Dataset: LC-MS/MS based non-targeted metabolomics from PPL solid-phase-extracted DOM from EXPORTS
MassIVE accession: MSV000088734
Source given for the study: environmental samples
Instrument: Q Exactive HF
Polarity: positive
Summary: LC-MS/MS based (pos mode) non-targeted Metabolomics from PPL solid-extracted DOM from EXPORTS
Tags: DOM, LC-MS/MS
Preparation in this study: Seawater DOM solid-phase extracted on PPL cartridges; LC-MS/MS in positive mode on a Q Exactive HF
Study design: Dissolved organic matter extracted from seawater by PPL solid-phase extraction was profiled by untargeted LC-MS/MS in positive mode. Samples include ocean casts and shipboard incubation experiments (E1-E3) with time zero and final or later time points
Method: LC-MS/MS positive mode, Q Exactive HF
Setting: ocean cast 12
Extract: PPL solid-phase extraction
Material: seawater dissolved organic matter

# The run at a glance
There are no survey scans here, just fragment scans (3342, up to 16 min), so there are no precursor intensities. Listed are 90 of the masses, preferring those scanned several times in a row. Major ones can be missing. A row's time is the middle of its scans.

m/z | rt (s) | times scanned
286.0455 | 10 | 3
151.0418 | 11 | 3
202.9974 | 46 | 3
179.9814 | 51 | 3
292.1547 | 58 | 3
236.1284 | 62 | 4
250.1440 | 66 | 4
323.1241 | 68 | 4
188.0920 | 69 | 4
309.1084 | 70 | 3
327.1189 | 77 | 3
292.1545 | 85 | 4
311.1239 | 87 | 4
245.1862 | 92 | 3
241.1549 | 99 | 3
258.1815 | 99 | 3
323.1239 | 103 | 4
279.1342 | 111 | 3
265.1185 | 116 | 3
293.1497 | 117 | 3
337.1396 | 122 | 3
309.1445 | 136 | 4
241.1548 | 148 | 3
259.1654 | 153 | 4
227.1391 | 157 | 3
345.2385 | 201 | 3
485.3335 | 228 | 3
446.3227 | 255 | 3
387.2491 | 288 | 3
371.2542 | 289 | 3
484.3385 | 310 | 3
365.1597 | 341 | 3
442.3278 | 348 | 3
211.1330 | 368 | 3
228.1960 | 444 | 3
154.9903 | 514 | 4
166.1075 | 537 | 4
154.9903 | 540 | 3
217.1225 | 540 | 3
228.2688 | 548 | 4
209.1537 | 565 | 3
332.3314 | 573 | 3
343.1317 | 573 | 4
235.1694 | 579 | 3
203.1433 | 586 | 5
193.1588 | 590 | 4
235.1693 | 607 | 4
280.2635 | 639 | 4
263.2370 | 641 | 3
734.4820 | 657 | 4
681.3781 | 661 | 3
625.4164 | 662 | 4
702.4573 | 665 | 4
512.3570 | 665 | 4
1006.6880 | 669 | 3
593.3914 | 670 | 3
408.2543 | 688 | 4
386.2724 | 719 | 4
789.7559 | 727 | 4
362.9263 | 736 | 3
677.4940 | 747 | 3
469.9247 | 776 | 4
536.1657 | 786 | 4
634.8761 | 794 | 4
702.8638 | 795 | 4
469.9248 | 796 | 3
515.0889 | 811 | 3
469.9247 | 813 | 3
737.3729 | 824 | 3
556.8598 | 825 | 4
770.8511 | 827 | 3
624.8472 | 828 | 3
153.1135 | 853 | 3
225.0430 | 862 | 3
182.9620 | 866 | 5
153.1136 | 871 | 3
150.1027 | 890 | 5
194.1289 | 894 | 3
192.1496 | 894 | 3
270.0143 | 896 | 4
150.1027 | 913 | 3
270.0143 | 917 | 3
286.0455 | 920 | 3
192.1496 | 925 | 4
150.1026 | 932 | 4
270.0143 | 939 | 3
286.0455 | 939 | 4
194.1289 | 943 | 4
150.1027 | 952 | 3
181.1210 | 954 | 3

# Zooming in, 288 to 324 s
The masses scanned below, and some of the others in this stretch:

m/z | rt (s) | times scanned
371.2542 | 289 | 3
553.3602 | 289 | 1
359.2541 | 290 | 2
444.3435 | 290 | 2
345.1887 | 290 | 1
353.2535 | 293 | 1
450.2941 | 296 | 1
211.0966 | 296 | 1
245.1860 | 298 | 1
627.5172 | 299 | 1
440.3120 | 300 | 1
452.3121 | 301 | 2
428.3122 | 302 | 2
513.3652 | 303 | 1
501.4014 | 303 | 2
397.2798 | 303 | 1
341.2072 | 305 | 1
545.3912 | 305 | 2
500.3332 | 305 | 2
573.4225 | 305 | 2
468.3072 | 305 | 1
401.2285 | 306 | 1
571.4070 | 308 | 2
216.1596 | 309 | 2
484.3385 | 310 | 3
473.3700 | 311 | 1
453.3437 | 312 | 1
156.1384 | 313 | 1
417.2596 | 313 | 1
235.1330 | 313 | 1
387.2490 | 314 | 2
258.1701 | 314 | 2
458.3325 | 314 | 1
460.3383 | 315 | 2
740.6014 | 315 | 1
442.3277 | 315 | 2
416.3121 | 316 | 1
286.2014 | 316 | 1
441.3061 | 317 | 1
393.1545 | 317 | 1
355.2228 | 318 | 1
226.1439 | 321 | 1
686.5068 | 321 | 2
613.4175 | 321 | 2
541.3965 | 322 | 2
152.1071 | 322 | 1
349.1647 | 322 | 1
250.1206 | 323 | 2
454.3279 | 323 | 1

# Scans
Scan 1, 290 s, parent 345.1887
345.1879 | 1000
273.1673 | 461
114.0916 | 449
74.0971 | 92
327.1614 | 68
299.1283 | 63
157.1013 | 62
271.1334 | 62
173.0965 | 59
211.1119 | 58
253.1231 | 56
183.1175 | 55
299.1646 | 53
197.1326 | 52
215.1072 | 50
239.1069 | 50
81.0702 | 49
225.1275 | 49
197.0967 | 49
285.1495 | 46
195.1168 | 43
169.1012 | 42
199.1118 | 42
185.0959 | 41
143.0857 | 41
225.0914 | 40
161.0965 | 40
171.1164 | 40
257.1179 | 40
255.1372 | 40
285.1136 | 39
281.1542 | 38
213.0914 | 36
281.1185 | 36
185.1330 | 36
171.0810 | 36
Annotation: Low-mass fragments fit 169.1012 C13H13+, 157.1013 C12H13+, 143.0857 C11H11+, 114.0916 C6H12NO+, 81.0702 C6H9+, 74.0971 C4H12N+. No confident formula. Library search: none.

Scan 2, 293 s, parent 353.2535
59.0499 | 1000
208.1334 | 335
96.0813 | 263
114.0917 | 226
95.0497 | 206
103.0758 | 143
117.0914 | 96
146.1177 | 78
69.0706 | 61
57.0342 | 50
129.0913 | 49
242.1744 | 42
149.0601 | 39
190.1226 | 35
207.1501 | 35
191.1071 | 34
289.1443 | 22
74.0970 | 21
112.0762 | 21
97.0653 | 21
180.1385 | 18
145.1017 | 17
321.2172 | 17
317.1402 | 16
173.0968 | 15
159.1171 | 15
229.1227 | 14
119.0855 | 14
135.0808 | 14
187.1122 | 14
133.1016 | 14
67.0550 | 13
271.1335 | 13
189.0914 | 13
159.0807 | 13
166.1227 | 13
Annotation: Ion C17H37O7+, likely [M+H]+ of C17H36O7; structure open.
Assigned peaks: 57.0342 C3H5O+; 59.0499 C3H7O+; 69.0706 C5H9+; 95.0497 C6H7O+; 103.0758 C5H11O2+; 117.0914 C6H13O2+; 129.0913 C7H13O2+

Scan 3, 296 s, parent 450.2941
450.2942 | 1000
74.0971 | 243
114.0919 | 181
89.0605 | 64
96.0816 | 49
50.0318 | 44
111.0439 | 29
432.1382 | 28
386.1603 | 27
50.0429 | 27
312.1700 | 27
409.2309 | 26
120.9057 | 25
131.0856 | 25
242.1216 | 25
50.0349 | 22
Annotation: Ion C22H41N3NaO5+, likely [M+Na]+ of C22H41N3O5; structure open. Class: Fatty Acyls. Another ion of the same compound would help confirm this.
Assigned peaks: 74.0971 C4H12N+; 96.0816 C6H10N+; 111.0439 C6H7O2+; 114.0919 C6H12NO+; 131.0856 C10H11+; 312.1700 C15H24N2O5+•; 450.2942 C22H41N3NaO5+ (precursor)

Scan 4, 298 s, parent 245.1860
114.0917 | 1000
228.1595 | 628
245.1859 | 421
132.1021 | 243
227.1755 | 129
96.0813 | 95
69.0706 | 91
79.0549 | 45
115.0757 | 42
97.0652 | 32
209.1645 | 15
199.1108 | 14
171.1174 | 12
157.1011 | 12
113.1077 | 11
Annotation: [M+H]+ of C12H24N2O3, probably N-(6-aminohexanoyl)-6-aminohexanoic acid, NCCCCCC(=O)NCCCCCC(=O)O. Class: Fatty Acyls.
Candidates for C12H24N2O3 [M+H]+, with the chance of each: 74% N-(6-aminohexanoyl)-6-aminohexanoic acid, NCCCCCC(=O)NCCCCCC(=O)O; 26% not listed
Assigned peaks: 69.0706 C5H9+; 79.0549 C6H7+; 96.0813 C6H10N+; 114.0917 C6H12NO+ from *C(=O)CCCCCN; 115.0757 C6H11O2+ from *CCCCCC(=O)O; 132.1021 C6H14NO2+ from *NCCCCCC(=O)O; 227.1755 C12H23N2O2+; 228.1595 C12H22NO3+; 245.1859 C12H25N2O3+ (precursor)

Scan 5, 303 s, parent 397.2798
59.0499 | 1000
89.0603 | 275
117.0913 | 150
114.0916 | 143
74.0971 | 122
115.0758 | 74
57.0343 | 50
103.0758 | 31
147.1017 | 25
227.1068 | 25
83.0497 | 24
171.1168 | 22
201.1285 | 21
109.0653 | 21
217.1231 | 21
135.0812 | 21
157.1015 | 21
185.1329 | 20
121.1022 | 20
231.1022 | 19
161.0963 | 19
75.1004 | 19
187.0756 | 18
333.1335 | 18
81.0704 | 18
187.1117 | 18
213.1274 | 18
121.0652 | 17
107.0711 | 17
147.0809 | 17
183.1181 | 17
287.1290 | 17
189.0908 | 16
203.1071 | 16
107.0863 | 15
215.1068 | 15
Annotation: Ion C19H41O8+, likely [M+H]+ of C19H40O8; structure open.
Assigned peaks: 57.0343 C3H5O+; 59.0499 C3H7O+; 89.0603 C4H9O2+; 115.0758 C6H11O2+; 117.0913 C6H13O2+

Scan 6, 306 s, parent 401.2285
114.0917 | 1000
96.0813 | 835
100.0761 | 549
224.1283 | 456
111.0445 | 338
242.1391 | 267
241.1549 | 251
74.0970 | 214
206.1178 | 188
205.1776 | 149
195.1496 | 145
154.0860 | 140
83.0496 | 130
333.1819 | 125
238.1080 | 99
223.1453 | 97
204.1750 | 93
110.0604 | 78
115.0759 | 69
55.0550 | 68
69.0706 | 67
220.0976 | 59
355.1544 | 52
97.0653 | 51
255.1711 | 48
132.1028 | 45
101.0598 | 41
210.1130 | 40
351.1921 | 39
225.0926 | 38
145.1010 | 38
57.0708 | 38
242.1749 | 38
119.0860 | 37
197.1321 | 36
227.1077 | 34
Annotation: Best ion formula, uncertain: C19H33N2O7+.
Assigned peaks: 55.0550 C4H7+; 69.0706 C5H9+; 74.0970 C4H12N+; 83.0496 C5H7O+; 96.0813 C6H10N+; 97.0653 C6H9O+; 100.0761 C5H10NO+; 101.0598 C5H9O2+; 110.0604 C6H8NO+; 111.0445 C6H7O2+; 114.0917 C6H12NO+; 115.0759 C6H11O2+; 132.1028 C6H14NO2+; 154.0860 C8H12NO2+; 195.1496 C11H19N2O+; 204.1750 C14H22N+; 206.1178 C12H16NO2+; 220.0976 C12H14NO3+; 223.1453 C12H19N2O2+; 224.1283 C12H18NO3+; 238.1080 C12H16NO4+; 241.1549 C12H21N2O3+; 242.1391 C12H20NO4+; 255.1711 C13H23N2O3+; 333.1819 C18H25N2O4+

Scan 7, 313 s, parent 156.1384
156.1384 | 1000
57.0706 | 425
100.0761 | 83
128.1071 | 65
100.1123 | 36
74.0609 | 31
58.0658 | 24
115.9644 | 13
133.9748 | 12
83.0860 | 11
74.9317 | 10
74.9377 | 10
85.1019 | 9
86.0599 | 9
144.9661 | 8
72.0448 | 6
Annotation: Composition C9H18NO+; not identified further.
Assigned peaks: 57.0706 C4H9+; 58.0658 C3H8N+; 74.0609 C3H8NO+; 100.0761 C5H10NO+; 100.1123 C6H14N+; 128.1071 C7H14NO+; 156.1384 C9H18NO+ (precursor)

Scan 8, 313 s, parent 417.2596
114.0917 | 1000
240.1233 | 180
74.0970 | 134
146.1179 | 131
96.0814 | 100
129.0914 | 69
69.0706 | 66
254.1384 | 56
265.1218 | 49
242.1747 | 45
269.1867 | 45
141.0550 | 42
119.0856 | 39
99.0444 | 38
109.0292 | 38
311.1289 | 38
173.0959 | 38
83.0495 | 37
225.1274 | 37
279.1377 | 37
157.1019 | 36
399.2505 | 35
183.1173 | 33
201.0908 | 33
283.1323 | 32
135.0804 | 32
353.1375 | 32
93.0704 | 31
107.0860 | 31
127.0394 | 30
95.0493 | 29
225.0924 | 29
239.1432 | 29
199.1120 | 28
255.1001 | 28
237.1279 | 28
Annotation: Ion C20H37N2O7+, likely [M+H]+ of C20H36N2O7; structure open. Class: Fatty Acyls.
Assigned peaks: 69.0706 C5H9+; 74.0970 C4H12N+; 96.0814 C6H10N+; 114.0917 C6H12NO+; 129.0914 C7H13O2+; 141.0550 C7H9O3+; 146.1179 C7H16NO2+; 240.1233 C12H18NO4+; 269.1867 C14H25N2O3+

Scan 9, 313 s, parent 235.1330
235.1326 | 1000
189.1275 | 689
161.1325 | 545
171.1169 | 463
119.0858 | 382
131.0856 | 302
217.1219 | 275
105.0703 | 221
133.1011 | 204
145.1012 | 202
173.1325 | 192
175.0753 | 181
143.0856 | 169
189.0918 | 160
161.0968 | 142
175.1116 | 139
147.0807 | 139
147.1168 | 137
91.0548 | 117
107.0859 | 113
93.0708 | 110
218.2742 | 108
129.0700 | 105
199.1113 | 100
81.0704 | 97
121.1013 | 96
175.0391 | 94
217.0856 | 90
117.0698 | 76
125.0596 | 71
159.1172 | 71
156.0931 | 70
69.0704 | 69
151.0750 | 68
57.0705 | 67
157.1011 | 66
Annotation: Ion C14H19O3+, likely [M+H]+ of C14H18O3; structure open.
Assigned peaks: 57.0705 C4H9+; 69.0704 C5H9+; 81.0704 C6H9+; 91.0548 C7H7+; 93.0708 C7H9+; 105.0703 C8H9+; 107.0859 C8H11+; 117.0698 C9H9+; 119.0858 C9H11+; 121.1013 C9H13+; 125.0596 C7H9O2+; 129.0700 C10H9+; 131.0856 C10H11+; 133.1011 C10H13+; 143.0856 C11H11+; 145.1012 C11H13+; 147.0807 C10H11O+; 147.1168 C11H15+; 151.0750 C9H11O2+; 156.0931 C12H12+•; 157.1011 C12H13+; 159.1172 C12H15+; 161.0968 C11H13O+; 161.1325 C12H17+; 171.1169 C13H15+; 173.1325 C13H17+; 175.0753 C11H11O2+; 175.1116 C12H15O+; 189.0918 C12H13O2+; 189.1275 C13H17O+; 235.1326 C14H19O3+ (precursor)

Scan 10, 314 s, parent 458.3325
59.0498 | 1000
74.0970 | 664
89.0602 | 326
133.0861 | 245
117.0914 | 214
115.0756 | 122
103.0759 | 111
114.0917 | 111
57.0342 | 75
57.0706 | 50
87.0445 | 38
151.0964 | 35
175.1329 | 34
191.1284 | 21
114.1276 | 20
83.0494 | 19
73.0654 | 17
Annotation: Composition C21H48NO9+; not identified further.
Assigned peaks: 57.0342 C3H5O+; 57.0706 C4H9+; 59.0498 C3H7O+; 89.0602 C4H9O2+; 103.0759 C5H11O2+; 115.0756 C6H11O2+; 117.0914 C6H13O2+; 133.0861 C6H13O3+

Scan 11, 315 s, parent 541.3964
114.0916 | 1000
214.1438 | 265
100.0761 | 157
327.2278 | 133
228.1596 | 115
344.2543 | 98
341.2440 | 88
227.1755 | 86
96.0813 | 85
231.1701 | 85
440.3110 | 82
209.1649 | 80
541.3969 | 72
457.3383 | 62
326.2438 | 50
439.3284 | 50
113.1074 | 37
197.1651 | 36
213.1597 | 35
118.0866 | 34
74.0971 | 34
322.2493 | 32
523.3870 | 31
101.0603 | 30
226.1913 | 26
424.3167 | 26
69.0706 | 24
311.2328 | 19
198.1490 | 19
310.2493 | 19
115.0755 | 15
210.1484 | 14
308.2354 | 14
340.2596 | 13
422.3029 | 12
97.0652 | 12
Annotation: Ion C28H53N4O6+, likely [M+H]+ of C28H52N4O6; structure open.
Assigned peaks: 96.0813 C6H10N+; 100.0761 C5H10NO+; 114.0916 C6H12NO+; 209.1649 C12H21N2O+; 214.1438 C11H20NO3+; 227.1755 C12H23N2O2+; 228.1596 C12H22NO3+; 341.2440 C18H33N2O4+; 439.3284 C23H43N4O4+; 541.3969 C28H53N4O6+ (precursor)

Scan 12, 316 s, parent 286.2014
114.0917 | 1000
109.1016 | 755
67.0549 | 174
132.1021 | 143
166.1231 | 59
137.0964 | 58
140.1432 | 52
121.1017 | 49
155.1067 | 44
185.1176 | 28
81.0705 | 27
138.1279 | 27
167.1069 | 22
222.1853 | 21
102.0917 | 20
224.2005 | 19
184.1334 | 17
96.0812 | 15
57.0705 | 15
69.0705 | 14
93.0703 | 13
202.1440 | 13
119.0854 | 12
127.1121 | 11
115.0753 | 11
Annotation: Composition C15H28NO4+; not identified further.
Assigned peaks: 67.0549 C5H7+; 109.1016 C8H13+; 114.0917 C6H12NO+; 121.1017 C9H13+; 132.1021 C6H14NO2+; 137.0964 C9H13O+; 140.1432 C9H18N+; 155.1067 C9H15O2+; 166.1231 C10H16NO+

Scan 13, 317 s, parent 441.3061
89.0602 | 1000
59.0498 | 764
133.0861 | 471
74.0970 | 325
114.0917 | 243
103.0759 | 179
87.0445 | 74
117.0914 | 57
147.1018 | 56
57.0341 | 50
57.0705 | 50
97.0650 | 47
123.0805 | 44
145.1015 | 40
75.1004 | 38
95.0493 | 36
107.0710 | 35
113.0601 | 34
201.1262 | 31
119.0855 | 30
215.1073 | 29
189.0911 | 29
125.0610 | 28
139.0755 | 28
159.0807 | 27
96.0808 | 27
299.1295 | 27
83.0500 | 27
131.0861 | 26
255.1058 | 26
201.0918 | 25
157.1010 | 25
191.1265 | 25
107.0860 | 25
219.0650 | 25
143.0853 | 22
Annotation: Ion C21H45O9+, likely [M+H]+ of C21H44O9; structure open.
Assigned peaks: 57.0341 C3H5O+; 57.0705 C4H9+; 59.0498 C3H7O+; 87.0445 C4H7O2+; 89.0602 C4H9O2+; 97.0650 C6H9O+; 103.0759 C5H11O2+; 117.0914 C6H13O2+; 123.0805 C8H11O+; 133.0861 C6H13O3+; 145.1015 C11H13+; 147.1018 C7H15O3+

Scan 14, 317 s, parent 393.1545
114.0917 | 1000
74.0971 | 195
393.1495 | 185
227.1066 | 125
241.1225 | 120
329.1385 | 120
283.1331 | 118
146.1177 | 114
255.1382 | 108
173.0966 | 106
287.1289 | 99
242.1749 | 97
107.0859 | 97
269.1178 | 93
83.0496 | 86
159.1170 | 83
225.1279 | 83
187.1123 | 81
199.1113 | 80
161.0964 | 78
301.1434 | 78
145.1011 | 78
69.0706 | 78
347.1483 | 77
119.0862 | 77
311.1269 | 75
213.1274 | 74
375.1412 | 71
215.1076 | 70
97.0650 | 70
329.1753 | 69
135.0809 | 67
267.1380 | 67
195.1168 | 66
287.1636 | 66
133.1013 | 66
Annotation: Best ion formula, uncertain: C20H25O8+. Some main peaks are unassigned, so the spectrum may be mixed.

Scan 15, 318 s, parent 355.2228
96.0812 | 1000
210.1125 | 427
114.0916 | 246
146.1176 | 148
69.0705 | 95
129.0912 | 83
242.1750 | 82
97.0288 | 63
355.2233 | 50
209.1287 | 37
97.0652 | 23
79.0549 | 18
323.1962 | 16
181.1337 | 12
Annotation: Composition C18H31N2O5+; not identified further. Possibly formed in the source.
Assigned peaks: 69.0705 C5H9+; 96.0812 C6H10N+; 97.0288 C5H5O2+; 114.0916 C6H12NO+; 129.0912 C7H13O2+; 146.1176 C7H16NO2+; 210.1125 C11H16NO3+; 242.1750 C13H24NO3+; 355.2233 C18H31N2O5+ (precursor)

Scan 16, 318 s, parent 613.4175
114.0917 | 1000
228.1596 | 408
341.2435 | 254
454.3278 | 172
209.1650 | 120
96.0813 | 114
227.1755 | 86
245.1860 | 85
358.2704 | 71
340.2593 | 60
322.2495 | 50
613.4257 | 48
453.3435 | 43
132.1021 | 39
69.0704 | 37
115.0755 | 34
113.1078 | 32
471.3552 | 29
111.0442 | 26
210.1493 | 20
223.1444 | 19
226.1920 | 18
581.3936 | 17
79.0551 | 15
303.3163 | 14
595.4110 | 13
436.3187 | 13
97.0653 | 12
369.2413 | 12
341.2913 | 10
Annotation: Ion C31H57N4O8+, likely [M+H]+ of C31H56N4O8; structure open.
Assigned peaks: 96.0813 C6H10N+; 114.0917 C6H12NO+; 209.1650 C12H21N2O+; 227.1755 C12H23N2O2+; 228.1596 C12H22NO3+; 245.1860 C12H25N2O3+; 322.2495 C18H32N3O2+; 341.2435 C18H33N2O4+; 358.2704 C18H36N3O4+; 453.3435 C23H49O8+; 454.3278 C24H44N3O5+; 613.4257 C31H57N4O8+ (precursor)

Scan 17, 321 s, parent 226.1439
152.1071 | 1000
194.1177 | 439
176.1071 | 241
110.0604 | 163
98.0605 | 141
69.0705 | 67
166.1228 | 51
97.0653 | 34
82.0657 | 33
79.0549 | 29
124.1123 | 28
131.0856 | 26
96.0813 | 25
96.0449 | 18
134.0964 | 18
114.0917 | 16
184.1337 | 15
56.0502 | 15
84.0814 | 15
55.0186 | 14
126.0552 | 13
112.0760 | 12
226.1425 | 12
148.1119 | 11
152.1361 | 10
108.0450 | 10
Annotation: Ion C12H20NO3+, likely [M+H]+ of C12H19NO3; structure open.
Assigned peaks: 69.0705 C5H9+; 98.0605 C5H8NO+; 110.0604 C6H8NO+; 152.1071 C9H14NO+; 166.1228 C10H16NO+; 176.1071 C11H14NO+; 194.1177 C11H16NO2+; 226.1425 C12H20NO3+ (precursor)

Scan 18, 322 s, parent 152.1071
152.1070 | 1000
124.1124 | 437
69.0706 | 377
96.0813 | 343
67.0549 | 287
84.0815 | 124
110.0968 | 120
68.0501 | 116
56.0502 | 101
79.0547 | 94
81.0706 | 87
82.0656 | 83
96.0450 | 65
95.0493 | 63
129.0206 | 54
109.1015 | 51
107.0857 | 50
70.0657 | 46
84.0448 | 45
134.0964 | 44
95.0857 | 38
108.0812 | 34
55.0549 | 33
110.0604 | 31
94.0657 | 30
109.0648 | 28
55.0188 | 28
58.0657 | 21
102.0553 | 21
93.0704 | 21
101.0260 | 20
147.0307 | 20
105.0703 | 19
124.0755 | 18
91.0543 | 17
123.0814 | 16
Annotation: Composition C9H14NO+; not identified further.
Assigned peaks: 55.0188 C3H3O+; 55.0549 C4H7+; 56.0502 C3H6N+; 58.0657 C3H8N+; 67.0549 C5H7+; 68.0501 C4H6N+; 69.0706 C5H9+; 70.0657 C4H8N+; 79.0547 C6H7+; 81.0706 C6H9+; 82.0656 C5H8N+; 84.0448 C4H6NO+; 84.0815 C5H10N+; 93.0704 C7H9+; 94.0657 C6H8N+; 95.0493 C6H7O+; 95.0857 C7H11+; 96.0450 C5H6NO+; 96.0813 C6H10N+; 105.0703 C8H9+; 107.0857 C8H11+; 108.0812 C7H10N+; 109.0648 C7H9O+; 109.1015 C8H13+; 110.0604 C6H8NO+; 110.0968 C7H12N+; 124.0755 C7H10NO+; 124.1124 C8H14N+; 134.0964 C9H12N+; 152.1070 C9H14NO+ (precursor)

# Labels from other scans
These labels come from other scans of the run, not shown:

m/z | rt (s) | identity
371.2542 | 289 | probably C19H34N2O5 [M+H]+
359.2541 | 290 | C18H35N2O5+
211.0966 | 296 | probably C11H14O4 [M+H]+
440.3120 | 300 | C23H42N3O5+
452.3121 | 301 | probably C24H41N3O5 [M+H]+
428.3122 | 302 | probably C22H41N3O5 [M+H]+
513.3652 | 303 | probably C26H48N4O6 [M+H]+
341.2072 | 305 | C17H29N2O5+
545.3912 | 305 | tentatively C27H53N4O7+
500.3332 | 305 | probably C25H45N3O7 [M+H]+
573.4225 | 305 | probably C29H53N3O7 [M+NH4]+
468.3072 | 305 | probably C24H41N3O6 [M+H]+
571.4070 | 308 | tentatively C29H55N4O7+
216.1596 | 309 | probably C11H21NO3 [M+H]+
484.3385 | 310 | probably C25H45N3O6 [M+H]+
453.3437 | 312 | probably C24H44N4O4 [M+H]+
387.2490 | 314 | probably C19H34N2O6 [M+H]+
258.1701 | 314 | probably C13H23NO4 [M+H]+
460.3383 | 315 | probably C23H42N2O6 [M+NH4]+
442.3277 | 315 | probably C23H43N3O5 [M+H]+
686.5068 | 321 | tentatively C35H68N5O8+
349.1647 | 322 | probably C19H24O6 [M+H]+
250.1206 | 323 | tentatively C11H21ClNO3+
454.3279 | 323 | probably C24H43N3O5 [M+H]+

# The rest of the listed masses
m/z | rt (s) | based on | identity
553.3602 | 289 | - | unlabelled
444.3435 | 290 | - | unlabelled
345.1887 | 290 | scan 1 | unlabelled
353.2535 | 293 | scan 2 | probably C17H36O7 [M+H]+
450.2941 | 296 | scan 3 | probably C22H41N3O5 [M+Na]+
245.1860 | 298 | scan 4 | likely N-(6-aminohexanoyl)-6-aminohexanoic acid, C12H24N2O3 [M+H]+, usually a lab contaminant
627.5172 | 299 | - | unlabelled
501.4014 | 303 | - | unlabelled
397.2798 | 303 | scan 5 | probably C19H40O8 [M+H]+
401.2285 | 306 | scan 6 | tentatively C19H33N2O7+
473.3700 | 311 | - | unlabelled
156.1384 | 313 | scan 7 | C9H18NO+
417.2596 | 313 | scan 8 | probably C20H36N2O7 [M+H]+
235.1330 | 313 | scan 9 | probably C14H18O3 [M+H]+
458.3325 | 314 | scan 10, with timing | probably [M+NH4]+ of the molecule that gives 441.3061 (C21H44O9)
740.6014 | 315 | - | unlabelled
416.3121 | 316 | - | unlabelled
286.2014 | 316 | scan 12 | C15H28NO4+
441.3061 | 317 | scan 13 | probably C21H44O9 [M+H]+
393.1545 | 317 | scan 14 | tentatively C20H25O8+ (the spectrum may be mixed)
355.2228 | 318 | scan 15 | C18H31N2O5+
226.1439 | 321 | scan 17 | probably C12H19NO3 [M+H]+
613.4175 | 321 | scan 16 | probably C31H56N4O8 [M+H]+
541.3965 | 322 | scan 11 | probably C28H52N4O6 [M+H]+
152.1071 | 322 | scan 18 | C9H14NO+

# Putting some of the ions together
- At 317 s, 2 masses probably come from one molecule, C21H44O9: 441.3061 [M+H]+ and 458.3325 [M+NH4]+.